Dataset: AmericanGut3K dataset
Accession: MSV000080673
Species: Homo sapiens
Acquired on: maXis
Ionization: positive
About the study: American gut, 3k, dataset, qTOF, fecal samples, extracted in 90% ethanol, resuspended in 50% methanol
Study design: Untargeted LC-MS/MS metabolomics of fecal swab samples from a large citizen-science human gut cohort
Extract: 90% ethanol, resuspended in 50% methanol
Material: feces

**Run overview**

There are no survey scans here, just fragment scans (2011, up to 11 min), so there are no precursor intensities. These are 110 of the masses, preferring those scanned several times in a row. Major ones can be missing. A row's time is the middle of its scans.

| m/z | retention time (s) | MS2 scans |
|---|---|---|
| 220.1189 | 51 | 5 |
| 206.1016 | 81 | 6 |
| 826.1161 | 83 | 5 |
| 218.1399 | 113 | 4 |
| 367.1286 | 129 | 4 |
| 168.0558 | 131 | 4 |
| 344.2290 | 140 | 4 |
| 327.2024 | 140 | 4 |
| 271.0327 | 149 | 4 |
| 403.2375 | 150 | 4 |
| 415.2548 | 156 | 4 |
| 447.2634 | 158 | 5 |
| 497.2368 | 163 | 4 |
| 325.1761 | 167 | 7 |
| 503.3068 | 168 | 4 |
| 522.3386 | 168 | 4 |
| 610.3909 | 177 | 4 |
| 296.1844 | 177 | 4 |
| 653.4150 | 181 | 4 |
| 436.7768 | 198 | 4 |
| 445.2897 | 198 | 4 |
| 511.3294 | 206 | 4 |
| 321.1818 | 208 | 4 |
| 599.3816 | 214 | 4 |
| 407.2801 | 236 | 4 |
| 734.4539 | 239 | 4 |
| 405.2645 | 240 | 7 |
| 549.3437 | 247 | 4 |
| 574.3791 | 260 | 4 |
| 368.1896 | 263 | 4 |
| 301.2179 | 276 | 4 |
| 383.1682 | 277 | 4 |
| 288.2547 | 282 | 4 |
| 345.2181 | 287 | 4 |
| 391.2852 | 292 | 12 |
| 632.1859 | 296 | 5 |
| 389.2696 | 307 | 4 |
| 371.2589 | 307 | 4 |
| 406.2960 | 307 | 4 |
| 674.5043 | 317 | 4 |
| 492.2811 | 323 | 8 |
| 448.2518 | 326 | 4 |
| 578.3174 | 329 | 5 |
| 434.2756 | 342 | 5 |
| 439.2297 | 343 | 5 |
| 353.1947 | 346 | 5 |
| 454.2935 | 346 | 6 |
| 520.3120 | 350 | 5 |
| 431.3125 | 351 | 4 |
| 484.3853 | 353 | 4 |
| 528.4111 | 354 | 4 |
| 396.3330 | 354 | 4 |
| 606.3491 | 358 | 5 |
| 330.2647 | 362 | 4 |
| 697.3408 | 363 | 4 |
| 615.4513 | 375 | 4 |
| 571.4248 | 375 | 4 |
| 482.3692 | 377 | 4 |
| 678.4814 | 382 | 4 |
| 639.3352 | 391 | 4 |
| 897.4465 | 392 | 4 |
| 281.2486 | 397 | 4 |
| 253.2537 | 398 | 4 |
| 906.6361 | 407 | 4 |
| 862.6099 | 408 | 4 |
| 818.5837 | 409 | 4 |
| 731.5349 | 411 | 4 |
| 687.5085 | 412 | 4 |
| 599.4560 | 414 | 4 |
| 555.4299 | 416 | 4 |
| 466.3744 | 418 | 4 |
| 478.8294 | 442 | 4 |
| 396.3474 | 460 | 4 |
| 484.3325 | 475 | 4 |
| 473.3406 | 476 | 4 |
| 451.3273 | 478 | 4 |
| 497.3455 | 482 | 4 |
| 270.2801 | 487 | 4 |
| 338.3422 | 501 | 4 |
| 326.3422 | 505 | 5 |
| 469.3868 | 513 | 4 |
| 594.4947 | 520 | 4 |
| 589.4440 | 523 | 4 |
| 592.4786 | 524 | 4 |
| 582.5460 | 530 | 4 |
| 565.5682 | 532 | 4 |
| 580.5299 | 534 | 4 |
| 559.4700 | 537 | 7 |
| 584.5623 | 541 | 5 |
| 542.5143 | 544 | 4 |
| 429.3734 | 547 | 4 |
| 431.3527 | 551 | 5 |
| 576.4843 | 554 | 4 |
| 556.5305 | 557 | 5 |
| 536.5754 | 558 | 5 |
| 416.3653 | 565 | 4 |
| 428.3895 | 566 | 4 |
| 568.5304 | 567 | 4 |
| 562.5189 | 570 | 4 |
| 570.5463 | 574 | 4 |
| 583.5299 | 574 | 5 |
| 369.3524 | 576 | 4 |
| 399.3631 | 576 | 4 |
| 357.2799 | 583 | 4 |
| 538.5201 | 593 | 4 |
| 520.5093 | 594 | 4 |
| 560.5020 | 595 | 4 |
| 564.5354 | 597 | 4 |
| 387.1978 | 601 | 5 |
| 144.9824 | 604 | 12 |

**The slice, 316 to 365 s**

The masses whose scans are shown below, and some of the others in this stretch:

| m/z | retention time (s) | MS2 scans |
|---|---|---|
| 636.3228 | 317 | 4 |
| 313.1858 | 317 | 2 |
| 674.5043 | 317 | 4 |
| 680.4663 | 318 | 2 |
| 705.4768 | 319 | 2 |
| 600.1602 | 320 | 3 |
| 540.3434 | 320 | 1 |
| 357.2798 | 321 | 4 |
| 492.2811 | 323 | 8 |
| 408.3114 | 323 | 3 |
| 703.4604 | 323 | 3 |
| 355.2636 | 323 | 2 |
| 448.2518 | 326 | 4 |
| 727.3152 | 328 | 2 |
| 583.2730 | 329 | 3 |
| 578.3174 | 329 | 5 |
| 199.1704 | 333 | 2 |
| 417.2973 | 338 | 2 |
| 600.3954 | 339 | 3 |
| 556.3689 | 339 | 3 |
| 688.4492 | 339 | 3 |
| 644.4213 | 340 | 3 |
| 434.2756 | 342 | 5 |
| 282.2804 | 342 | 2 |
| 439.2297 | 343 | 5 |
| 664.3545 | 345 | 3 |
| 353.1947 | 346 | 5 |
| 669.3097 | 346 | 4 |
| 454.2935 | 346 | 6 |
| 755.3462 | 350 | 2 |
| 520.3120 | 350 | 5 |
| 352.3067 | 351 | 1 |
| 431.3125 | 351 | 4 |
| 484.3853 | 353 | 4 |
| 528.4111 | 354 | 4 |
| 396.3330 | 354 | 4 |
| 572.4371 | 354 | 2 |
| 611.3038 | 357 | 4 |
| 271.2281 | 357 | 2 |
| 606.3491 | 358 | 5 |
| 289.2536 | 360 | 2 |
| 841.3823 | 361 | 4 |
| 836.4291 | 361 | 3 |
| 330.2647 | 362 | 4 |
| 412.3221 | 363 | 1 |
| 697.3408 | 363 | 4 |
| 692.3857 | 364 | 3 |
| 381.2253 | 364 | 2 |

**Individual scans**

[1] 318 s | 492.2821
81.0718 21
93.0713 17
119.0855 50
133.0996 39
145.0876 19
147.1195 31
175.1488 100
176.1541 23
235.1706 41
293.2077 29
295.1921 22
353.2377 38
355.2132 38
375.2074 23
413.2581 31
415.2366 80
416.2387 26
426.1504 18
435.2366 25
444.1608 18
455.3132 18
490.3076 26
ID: Tentative composition C23H42NO10+.

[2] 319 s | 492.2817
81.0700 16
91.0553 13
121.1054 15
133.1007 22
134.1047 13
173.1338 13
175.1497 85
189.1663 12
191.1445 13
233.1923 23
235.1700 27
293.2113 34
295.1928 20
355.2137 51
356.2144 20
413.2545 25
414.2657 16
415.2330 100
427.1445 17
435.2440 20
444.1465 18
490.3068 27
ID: Likely formula C23H38O10 ([M+NH4]+, ion C23H42NO10+). A better scan would help confirm this.
Annotated peaks: 81.0700: C6H9+; 91.0553: C7H7+; 173.1338: C13H17+; 175.1497: C13H19+; 191.1445: C13H19O+; 233.1923: C16H25O+; 235.1700: C15H23O2+; 293.2113: C18H29O3+; 295.1928: C17H27O4+; 355.2137: C19H31O6+; 413.2545: C22H37O7+ (CH5NO3 lost); 414.2657: C22H38O7+•; 415.2330: C21H35O8+ (C2H7NO2 lost)

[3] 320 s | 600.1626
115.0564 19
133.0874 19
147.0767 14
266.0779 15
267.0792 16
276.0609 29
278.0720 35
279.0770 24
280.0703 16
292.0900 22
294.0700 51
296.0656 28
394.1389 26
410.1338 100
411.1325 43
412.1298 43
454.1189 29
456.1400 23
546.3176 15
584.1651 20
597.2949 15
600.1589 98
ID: By mass alone: 147.0767 C5H11N2O3+. Formula: undetermined. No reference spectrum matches.

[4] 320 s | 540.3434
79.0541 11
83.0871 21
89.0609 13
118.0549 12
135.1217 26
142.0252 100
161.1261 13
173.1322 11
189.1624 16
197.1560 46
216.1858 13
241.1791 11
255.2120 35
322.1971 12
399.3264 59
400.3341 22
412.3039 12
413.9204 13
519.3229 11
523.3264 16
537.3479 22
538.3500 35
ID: Neutral losses: C2H8NO4P to 399.3264. By mass alone: 89.0609 C4H9O2+, 83.0871 C6H11+, 79.0541 C6H7+. Formula: undetermined. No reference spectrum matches.

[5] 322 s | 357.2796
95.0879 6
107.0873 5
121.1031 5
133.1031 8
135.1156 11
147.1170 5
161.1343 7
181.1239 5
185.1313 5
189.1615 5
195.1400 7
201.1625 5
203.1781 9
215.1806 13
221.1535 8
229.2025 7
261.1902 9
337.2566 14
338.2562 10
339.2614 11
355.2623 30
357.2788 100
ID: The ion is C24H37O2+.

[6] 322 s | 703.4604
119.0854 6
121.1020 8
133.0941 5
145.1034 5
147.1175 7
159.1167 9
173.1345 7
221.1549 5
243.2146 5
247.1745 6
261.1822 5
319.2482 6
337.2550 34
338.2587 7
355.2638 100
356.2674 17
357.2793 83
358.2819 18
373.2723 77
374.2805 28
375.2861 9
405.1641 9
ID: By mass alone: 173.1345 C13H17+, 147.1175 C11H15+, 121.1020 C9H13+. Formula: undetermined. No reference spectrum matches.

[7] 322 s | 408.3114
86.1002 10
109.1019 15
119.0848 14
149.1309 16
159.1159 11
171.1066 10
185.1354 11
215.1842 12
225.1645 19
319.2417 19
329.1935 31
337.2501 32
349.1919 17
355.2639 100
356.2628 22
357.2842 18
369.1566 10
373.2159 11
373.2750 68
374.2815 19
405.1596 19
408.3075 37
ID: The ion is C24H42NO4+.

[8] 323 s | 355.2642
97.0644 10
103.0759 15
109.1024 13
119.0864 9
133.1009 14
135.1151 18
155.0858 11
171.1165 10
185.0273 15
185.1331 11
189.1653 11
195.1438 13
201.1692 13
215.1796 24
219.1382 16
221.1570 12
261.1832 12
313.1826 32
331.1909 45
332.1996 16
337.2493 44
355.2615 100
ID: By mass alone: 155.0858 C12H11+, 119.0864 C9H11+, 109.1024 C8H13+. Formula: undetermined. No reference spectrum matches.

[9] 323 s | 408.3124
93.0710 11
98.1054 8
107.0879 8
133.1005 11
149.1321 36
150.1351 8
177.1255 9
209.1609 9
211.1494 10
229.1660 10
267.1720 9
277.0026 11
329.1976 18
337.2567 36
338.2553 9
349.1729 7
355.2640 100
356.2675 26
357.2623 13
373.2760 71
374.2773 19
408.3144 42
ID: Likely formula C24H38O4 ([M+NH4]+, ion C24H42NO4+).
Annotated peaks: 93.0710: C7H9+; 211.1494: C16H19+; 337.2567: C24H33O+; 355.2640: C24H35O2+ (2 H2O + NH3 lost); 373.2760: C24H37O3+ (H2O + NH3 lost); 408.3144: C24H42NO4+ precursor

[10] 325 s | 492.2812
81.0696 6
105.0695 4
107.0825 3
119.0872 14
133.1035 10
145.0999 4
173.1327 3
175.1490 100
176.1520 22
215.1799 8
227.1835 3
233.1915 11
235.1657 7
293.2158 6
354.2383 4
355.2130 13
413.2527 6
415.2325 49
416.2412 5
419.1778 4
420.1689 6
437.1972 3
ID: Likely formula C23H38O10 ([M+NH4]+, ion C23H42NO10+).
Annotated peaks: 81.0696: C6H9+; 105.0695: C8H9+; 119.0872: C9H11+; 175.1490: C13H19+; 215.1799: C16H23+; 233.1915: C16H25O+; 355.2130: C19H31O6+; 415.2325: C21H35O8+ (C2H7NO2 lost)
Ranked candidates for C23H38O10 [M+NH4]+: 9% (4,6,7,9-tetraacetyloxy-5-propyldecan-2-yl) acetate, CCCC(C(CC(C)OC(C)=O)OC(C)=O)C(OC(C)=O)C(CC(C)OC(C)=O)OC(C)=O; 5% CCCC(CC(CC(CC(CC(C)OC(C)=O)OC(C)=O)OC(C)=O)OC(C)=O)OC(C)=O (in silico); 86% other

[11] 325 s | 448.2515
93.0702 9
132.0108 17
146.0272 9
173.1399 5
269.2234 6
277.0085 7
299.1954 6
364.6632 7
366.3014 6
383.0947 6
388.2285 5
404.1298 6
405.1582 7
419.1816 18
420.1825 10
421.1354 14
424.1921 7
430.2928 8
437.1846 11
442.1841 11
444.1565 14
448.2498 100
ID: By mass alone: 173.1399 C7H17N4O+, 93.0702 C7H9+. Formula: undetermined. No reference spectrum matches.

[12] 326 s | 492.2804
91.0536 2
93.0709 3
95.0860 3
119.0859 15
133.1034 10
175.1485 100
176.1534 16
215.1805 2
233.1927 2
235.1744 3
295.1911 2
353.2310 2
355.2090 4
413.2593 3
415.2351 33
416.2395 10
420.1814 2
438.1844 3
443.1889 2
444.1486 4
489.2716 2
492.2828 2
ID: Likely formula C23H38O10 ([M+NH4]+, ion C23H42NO10+). A better scan would help confirm this.
Annotated peaks: 119.0859: C9H11+; 175.1485: C13H19+; 415.2351: C21H35O8+ (C2H7NO2 lost); 492.2828: C23H42NO10+ precursor

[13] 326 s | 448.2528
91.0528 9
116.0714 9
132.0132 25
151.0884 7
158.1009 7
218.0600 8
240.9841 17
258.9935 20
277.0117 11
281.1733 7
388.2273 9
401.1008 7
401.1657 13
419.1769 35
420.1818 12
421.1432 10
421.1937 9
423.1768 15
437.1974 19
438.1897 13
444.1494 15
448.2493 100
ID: By mass alone: 116.0714 C5H10NO2+. Formula: undetermined. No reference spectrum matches.

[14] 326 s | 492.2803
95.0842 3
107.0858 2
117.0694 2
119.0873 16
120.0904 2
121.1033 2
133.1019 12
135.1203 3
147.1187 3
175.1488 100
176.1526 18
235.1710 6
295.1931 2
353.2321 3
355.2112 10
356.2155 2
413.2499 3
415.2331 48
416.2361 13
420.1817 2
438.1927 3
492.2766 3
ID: Likely formula C23H38O10 ([M+NH4]+, ion C23H42NO10+).
Annotated peaks: 119.0873: C9H11+; 175.1488: C13H19+; 235.1710: C15H23O2+; 415.2331: C21H35O8+ (C2H7NO2 lost)
Ranked candidates for C23H38O10 [M+NH4]+: 9% (4,6,7,9-tetraacetyloxy-5-propyldecan-2-yl) acetate, CCCC(C(CC(C)OC(C)=O)OC(C)=O)C(OC(C)=O)C(CC(C)OC(C)=O)OC(C)=O; 5% CCCC(CC(CC(CC(CC(C)OC(C)=O)OC(C)=O)OC(C)=O)OC(C)=O)OC(C)=O (in silico); 86% other

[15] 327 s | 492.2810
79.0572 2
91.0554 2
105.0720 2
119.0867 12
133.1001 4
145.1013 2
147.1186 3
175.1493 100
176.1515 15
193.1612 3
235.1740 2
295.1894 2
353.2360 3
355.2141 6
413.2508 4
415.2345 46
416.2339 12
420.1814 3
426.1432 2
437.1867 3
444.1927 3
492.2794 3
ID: Likely formula C23H38O10 ([M+NH4]+, ion C23H42NO10+).
Annotated peaks: 119.0867: C9H11+; 175.1493: C13H19+; 355.2141: C19H31O6+; 415.2345: C21H35O8+ (C2H7NO2 lost); 492.2794: C23H42NO10+ precursor
Ranked candidates for C23H38O10 [M+NH4]+: 9% (4,6,7,9-tetraacetyloxy-5-propyldecan-2-yl) acetate, CCCC(C(CC(C)OC(C)=O)OC(C)=O)C(OC(C)=O)C(CC(C)OC(C)=O)OC(C)=O; 5% CCCC(CC(CC(CC(CC(C)OC(C)=O)OC(C)=O)OC(C)=O)OC(C)=O)OC(C)=O (in silico); 86% other

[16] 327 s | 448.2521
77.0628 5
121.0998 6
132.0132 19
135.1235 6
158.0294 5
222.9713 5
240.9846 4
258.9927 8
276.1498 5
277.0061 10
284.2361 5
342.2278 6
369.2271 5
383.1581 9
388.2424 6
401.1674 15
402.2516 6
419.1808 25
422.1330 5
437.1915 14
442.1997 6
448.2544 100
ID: Formula: undetermined. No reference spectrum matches.

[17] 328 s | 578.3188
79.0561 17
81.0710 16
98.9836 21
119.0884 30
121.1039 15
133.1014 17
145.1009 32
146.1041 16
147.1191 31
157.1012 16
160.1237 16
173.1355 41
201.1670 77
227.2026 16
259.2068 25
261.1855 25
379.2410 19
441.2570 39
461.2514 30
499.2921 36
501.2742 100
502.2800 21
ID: Tentative composition C27H48NO12+.

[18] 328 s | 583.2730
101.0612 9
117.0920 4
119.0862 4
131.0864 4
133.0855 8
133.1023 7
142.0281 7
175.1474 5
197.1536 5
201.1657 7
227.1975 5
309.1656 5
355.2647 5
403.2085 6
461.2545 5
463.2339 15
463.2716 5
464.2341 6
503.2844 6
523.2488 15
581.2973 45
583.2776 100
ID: Tentative composition C27H44NaO12+. A better scan would help confirm this.

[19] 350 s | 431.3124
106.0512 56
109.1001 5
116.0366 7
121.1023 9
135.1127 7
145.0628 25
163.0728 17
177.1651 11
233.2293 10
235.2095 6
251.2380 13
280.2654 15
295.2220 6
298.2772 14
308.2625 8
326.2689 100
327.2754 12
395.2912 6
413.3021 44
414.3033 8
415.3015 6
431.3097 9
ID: Likely formula C22H42N2O6 ([M+H]+, ion C22H43N2O6+).
Annotated peaks: 106.0512: C3H8NO3+; 121.1023: C9H13+; 135.1127: C5H15N2O2+; 163.0728: C5H11N2O4+; 177.1651: C13H21+; 233.2293: C17H29+; 251.2380: C17H31O+; 280.2654: C18H34NO+; 298.2772: C18H36NO2+; 326.2689: C19H36NO3+; 395.2912: C22H39N2O4+ (2 H2O lost); 413.3021: C22H41N2O5+ (H2O lost); 431.3097: C22H43N2O6+ precursor
Ranked candidates for C22H42N2O6 [M+H]+: 46% N-3-hydroxy-13-methyl-hexadecanoyl glycyl-serine, CC(C)CCCCCCCCCCCC(O)CC(=O)NCC(=O)NC(CO)C(=O)O; 4% CCCCCCCCCCCCCCC(O)CC(=O)NCC(=O)NC(CO)C(=O)O (in silico); 50% other

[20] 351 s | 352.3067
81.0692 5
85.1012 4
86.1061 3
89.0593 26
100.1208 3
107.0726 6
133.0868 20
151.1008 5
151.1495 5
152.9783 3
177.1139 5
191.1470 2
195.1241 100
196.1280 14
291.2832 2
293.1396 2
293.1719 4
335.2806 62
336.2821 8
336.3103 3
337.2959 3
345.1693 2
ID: Likely formula C18H38O5 ([M+NH4]+, ion C18H42NO5+).
Annotated peaks: 85.1012: C6H13+; 151.1495: C11H19+; 195.1241: C8H19O5+; 335.2806: C18H39O5+ (NH3 lost)
Ranked candidates for C18H38O5 [M+NH4]+: 49% 2-[2-[2-(2-decoxyethoxy)ethoxy]ethoxy]ethanol, CCCCCCCCCCOCCOCCOCCOCCO; 6% 2-[2-[2-[2-(2-methylnonoxy)ethoxy]ethoxy]ethoxy]ethanol, CCCCCCCC(C)COCCOCCOCCOCCO; 6% 2-[2-[2-[2-(8-methylnonoxy)ethoxy]ethoxy]ethoxy]ethanol, CC(C)CCCCCCCOCCOCCOCCOCCO; 4% 2-[2-[2-[2-(2-propylheptoxy)ethoxy]ethoxy]ethoxy]ethanol, CCCCCC(CCC)COCCOCCOCCOCCO; 35% other

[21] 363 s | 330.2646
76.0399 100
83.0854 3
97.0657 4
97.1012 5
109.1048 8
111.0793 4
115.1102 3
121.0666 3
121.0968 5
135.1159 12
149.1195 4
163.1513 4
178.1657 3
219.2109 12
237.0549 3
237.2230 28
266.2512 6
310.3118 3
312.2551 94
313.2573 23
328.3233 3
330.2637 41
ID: Tentative: 3-hydroxyhexadecanoyl glycine (C18H35NO4, [M+H]+), CCCCCCCCCCCCCC(O)CC(=O)NCC(=O)O, or a close isomer. Chain isomers are possible.
Annotated peaks: 76.0399: C2H6NO2+; 83.0854: C6H11+; 97.0657: C6H9O+; 97.1012: C7H13+; 219.2109: C16H27+; 237.2230: C16H29O+ (C2H7NO3 lost); 266.2512: C17H32NO+ (CH2O2 + H2O lost); 312.2551: C18H34NO3+ (H2O lost); 330.2637: C18H36NO4+ precursor

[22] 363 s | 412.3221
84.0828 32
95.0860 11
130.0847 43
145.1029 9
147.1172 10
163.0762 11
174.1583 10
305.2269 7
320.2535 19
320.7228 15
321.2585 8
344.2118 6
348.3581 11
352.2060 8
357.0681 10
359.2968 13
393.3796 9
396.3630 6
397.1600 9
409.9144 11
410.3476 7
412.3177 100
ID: By mass alone: 147.1172 C11H15+, 145.1029 C11H13+, 95.0860 C7H11+. Formula: undetermined. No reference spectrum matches.

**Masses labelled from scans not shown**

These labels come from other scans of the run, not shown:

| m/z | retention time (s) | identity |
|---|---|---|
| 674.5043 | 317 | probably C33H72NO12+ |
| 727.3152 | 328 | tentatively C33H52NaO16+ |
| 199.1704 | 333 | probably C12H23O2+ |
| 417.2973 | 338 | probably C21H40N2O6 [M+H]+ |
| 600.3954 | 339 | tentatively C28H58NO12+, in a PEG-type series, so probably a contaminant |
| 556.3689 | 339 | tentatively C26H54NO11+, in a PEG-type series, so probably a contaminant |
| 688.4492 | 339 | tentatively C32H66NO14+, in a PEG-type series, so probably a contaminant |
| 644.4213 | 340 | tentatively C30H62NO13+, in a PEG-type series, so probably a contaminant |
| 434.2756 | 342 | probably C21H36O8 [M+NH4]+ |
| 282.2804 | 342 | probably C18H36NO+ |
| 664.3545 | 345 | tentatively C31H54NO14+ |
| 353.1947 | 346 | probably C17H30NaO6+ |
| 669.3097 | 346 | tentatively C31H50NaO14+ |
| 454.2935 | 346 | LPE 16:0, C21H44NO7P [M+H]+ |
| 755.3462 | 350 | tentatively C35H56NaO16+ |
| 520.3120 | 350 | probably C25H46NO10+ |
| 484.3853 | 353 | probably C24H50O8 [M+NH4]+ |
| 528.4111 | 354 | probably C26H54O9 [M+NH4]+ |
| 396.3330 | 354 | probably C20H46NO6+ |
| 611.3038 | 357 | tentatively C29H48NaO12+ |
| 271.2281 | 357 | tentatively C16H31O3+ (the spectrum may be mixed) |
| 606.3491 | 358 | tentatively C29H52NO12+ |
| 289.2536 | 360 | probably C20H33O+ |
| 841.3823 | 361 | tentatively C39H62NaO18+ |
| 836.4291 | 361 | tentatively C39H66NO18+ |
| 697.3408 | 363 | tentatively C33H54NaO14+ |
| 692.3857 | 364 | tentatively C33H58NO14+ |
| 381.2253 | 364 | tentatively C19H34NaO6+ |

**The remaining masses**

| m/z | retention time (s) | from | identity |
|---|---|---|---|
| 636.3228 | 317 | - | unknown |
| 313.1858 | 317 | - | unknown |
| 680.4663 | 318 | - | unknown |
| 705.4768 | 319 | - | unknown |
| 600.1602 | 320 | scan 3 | unknown |
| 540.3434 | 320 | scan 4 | unknown |
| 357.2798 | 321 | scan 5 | probably C24H37O2+ |
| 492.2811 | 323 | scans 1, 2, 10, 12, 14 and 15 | probably C23H38O10 [M+NH4]+ |
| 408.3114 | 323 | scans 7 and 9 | probably C24H38O4 [M+NH4]+ |
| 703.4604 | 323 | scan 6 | unknown |
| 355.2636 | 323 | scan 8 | unknown |
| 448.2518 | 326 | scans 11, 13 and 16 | unknown |
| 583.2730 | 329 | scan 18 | tentatively C27H44NaO12+ |
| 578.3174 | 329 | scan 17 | tentatively C27H48NO12+ |
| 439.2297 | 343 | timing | probably [M+Na]+ of the molecule that gives 434.2756 (C21H36O8) |
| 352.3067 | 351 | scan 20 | probably C18H38O5 [M+NH4]+ |
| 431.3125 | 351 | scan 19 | probably C22H42N2O6 [M+H]+ |
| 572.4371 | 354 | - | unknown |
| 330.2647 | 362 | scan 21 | tentatively 3-hydroxyhexadecanoyl glycine or an isomer, C18H35NO4 [M+H]+ |
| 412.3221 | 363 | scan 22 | unknown |

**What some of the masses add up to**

- At 342 s, 2 masses probably come from one molecule, C21H36O8: 434.2756 [M+NH4]+ and 439.2297 [M+Na]+.